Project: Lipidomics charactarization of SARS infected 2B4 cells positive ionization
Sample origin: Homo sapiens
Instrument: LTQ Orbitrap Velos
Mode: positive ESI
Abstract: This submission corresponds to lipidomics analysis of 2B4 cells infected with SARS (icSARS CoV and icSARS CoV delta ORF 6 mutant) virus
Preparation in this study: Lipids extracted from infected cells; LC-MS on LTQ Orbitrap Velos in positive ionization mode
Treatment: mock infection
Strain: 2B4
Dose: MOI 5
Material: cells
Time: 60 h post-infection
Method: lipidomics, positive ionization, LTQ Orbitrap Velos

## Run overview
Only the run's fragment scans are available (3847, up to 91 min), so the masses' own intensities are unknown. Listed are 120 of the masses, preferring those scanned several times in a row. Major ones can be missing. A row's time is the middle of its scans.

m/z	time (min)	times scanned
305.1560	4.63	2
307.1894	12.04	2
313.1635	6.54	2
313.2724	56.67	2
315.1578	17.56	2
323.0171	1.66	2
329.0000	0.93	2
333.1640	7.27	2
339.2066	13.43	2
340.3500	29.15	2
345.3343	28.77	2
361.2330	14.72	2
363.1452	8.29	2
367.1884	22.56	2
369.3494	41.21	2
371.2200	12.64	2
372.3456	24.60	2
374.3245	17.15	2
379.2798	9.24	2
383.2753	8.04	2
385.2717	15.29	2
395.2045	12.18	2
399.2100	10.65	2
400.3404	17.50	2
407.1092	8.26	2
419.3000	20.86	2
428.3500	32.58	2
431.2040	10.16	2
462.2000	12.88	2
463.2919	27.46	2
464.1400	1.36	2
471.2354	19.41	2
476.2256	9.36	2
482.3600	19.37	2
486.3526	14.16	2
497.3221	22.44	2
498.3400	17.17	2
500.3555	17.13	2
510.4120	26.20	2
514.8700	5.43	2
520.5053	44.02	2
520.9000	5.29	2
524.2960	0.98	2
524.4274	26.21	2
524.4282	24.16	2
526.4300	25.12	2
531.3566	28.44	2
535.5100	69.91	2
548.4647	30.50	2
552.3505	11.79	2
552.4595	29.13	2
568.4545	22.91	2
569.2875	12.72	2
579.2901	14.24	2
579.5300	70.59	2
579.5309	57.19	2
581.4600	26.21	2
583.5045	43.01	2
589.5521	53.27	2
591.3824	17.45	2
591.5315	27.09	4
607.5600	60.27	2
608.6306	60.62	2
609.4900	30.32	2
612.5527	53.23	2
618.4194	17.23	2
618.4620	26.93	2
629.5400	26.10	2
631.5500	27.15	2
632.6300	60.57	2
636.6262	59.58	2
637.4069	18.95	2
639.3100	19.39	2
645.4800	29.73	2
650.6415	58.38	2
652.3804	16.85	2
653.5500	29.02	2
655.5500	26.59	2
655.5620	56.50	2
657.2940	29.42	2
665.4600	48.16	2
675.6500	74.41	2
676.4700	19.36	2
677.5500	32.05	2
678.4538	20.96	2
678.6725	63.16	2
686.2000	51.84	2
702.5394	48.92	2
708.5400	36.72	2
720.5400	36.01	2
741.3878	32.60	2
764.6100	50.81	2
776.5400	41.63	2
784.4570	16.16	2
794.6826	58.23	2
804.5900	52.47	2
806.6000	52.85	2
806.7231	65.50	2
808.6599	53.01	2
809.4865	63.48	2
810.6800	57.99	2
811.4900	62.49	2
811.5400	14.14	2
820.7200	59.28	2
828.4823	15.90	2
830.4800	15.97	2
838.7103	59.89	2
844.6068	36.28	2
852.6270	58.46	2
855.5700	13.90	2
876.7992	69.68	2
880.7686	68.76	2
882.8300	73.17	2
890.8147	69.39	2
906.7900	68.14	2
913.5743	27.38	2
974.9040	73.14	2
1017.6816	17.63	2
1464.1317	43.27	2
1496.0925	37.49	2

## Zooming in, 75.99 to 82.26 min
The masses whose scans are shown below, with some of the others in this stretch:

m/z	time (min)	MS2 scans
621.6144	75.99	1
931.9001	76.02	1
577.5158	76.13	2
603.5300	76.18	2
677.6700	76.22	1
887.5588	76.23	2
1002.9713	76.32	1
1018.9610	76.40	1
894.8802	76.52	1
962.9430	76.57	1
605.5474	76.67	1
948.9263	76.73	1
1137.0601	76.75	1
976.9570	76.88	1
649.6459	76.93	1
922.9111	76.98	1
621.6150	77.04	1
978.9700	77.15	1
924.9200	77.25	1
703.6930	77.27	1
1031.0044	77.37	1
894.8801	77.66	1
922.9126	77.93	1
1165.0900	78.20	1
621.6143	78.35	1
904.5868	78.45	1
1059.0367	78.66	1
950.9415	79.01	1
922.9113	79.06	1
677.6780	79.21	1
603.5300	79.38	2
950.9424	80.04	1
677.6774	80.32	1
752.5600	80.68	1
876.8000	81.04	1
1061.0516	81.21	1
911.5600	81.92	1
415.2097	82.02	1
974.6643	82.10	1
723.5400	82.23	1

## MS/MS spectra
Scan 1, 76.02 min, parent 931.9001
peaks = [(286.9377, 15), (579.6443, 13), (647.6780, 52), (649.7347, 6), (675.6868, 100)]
Best ion formula, uncertain: C61H119O5+. This scan alone may not settle the call.

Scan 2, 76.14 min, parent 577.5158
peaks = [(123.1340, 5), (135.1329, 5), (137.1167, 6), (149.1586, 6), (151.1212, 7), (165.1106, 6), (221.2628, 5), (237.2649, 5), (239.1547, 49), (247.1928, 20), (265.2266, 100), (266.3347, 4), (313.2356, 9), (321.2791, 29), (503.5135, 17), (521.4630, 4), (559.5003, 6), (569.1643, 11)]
Best ion formula, uncertain: C37H69O4+.

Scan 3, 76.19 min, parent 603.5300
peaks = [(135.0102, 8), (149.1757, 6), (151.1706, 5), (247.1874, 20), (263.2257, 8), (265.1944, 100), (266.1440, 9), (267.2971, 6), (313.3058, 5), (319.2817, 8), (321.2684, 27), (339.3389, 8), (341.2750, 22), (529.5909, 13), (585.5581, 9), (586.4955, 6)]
Ion C39H71O4+, likely [M+H-H2O]+ of C39H72O5; structure open. Likely class: Glycerolipids. This scan alone may not settle the call.
Peak formulas, by exact mass: m/z 265.1944 C20H25+; m/z 319.2817 C18H39O4+

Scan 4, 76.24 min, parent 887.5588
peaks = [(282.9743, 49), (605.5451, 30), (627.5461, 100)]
Best ion formula, uncertain: C52H80NaO10+. This scan alone may not settle the call.

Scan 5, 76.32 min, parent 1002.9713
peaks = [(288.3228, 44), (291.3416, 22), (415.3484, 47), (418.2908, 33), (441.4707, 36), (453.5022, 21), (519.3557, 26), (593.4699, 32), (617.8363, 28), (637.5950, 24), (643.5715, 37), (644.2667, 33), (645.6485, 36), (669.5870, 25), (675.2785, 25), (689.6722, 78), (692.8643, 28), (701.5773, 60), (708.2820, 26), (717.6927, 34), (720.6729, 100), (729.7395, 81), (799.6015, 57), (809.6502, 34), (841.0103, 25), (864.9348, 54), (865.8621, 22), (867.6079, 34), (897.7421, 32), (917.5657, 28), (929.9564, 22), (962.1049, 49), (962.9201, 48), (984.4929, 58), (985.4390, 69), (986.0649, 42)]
Best ion formula, uncertain: C65H128NO5+. This scan alone may not settle the call.

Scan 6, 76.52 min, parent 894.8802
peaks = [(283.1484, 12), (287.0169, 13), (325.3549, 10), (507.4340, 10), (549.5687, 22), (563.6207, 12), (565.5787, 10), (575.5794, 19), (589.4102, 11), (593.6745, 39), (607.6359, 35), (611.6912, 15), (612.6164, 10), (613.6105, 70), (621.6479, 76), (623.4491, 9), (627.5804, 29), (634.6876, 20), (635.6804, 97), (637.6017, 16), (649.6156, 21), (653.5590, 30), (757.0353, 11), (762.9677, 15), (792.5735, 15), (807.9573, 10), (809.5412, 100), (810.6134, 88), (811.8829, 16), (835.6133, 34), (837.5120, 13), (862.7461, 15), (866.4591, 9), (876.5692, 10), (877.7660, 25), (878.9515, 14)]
Best ion formula, uncertain: C57H116NO5+.

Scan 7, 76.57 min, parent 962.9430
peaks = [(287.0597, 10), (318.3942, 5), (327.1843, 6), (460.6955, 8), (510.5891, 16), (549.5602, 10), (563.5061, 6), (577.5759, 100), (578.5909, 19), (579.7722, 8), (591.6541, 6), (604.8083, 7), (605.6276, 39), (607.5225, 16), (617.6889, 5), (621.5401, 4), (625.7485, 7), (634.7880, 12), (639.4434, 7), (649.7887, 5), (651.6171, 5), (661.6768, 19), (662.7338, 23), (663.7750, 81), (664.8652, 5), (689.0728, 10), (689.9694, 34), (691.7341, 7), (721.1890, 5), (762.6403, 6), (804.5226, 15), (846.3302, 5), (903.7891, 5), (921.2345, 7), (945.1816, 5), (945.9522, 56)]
Best ion formula, uncertain: C62H124NO5+. This scan alone may not settle the call.

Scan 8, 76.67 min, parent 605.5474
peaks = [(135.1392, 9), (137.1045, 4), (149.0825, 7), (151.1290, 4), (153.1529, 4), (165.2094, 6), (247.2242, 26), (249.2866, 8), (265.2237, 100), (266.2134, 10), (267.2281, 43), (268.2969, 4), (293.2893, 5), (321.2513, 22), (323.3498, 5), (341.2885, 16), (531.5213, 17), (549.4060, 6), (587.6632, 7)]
Composition C39H73O4+; not identified further. This scan alone may not settle the call.

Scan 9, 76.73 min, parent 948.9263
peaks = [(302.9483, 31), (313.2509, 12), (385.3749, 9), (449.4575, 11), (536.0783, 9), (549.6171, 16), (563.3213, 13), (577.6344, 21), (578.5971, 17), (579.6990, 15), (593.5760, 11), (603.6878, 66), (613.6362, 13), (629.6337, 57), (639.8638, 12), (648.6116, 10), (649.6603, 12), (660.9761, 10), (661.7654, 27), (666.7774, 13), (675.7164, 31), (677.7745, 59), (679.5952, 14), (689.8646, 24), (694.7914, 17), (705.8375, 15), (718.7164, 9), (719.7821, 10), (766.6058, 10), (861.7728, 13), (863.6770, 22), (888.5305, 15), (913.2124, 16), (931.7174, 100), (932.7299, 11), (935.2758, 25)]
Best ion formula, uncertain: C61H122NO5+. This scan alone may not settle the call.

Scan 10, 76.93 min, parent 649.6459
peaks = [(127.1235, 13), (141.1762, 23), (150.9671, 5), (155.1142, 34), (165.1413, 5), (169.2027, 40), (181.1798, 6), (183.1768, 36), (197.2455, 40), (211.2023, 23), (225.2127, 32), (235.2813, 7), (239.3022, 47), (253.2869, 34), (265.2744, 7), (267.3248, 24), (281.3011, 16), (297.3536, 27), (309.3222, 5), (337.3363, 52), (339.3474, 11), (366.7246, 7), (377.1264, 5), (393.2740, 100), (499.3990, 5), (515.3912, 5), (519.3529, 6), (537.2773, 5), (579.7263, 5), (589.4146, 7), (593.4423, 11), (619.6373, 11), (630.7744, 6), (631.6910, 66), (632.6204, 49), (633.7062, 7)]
Losses from the precursor: NH3 to 632.6204, CH2O to 619.6373.

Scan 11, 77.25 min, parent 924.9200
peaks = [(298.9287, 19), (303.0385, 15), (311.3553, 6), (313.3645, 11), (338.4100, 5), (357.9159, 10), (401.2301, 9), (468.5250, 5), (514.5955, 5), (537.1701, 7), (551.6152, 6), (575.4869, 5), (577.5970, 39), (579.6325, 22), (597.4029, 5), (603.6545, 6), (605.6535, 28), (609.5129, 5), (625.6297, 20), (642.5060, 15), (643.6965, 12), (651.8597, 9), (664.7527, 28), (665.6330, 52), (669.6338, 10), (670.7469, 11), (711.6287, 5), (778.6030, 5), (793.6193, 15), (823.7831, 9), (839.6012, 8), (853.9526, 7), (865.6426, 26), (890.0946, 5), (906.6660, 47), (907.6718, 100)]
Best ion formula, uncertain: C59H120NO5+. The selected precursor is its M+2 isotope peak.

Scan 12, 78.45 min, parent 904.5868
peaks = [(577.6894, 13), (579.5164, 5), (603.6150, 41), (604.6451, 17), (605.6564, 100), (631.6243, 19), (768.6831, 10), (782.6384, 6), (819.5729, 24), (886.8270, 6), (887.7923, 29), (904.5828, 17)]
Best ion formula, uncertain: C47H87NO13P+.

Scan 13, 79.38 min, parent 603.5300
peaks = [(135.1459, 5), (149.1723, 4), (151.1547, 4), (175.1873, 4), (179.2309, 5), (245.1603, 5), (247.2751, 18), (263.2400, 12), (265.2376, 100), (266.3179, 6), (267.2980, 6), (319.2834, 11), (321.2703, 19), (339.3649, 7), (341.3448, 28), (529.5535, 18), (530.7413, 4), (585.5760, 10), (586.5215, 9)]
Composition C39H71O4+; not identified further. This scan alone may not settle the call. Some main peaks are unassigned, so the spectrum may be mixed.

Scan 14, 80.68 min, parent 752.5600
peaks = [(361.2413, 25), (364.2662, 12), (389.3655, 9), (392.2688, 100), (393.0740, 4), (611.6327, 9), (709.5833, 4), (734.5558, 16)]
Best ion formula, uncertain: C43H79NO7P+.

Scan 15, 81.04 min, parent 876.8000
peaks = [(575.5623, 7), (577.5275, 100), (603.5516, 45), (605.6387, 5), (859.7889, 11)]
Best ion formula, uncertain: C55H106NO6+. This scan alone may not settle the call.

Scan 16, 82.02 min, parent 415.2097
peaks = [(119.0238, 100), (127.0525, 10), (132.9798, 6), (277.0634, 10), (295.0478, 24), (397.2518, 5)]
Best ion formula, uncertain: C24H31O6+. This scan alone may not settle the call. Some main peaks are unassigned, so the spectrum may be mixed.

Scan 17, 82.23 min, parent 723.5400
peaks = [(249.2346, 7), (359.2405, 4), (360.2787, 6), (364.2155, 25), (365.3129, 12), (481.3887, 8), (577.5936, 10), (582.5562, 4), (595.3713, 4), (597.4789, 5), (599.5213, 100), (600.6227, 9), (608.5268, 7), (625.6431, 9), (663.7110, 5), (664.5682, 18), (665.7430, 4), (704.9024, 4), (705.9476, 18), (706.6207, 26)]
Candidate ion formulas, none certain: C41H76N2O6P+, score 0.09.

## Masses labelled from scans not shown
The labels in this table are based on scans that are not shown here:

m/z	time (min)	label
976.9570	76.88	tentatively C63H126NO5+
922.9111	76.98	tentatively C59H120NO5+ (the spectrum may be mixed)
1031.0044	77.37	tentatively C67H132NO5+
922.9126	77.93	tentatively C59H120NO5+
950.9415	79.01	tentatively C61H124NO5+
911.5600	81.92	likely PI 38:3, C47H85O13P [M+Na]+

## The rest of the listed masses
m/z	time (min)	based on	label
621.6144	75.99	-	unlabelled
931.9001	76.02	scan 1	tentatively C61H119O5+
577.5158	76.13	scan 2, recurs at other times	tentatively C37H69O4+ (perhaps background, or a peak's tail)
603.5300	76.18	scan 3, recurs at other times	probably C39H72O5 [M+H-H2O]+ (perhaps background, or a peak's tail)
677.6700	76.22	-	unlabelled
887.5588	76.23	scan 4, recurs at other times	tentatively C52H80NaO10+ (perhaps background, or a peak's tail)
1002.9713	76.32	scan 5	tentatively C65H128NO5+
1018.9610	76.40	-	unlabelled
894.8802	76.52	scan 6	tentatively C57H116NO5+
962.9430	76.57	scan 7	tentatively C62H124NO5+
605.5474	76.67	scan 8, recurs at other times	probably C39H73O4+ (perhaps background, or a peak's tail)
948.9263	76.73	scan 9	tentatively C61H122NO5+
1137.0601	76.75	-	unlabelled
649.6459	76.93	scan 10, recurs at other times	unlabelled (perhaps background, or a peak's tail)
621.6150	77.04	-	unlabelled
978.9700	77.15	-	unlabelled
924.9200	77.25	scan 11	perhaps an isotope peak of C59H120NO5+
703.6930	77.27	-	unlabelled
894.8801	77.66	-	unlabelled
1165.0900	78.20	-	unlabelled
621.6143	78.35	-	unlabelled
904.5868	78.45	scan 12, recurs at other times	tentatively C47H87NO13P+ (perhaps background, or a peak's tail)
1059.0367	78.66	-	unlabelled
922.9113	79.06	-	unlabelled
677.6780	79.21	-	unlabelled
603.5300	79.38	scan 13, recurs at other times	probably C39H71O4+ (the spectrum may be mixed) (perhaps background, or a peak's tail)
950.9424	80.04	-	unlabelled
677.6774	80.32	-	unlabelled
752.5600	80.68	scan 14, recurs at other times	tentatively C43H79NO7P+ (perhaps background, or a peak's tail)
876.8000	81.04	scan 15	tentatively C55H106NO6+
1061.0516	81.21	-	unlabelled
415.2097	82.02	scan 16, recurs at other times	tentatively C24H31O6+ (the spectrum may be mixed) (perhaps background, or a peak's tail)
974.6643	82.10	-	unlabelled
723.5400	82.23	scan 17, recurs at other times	unlabelled (perhaps background, or a peak's tail)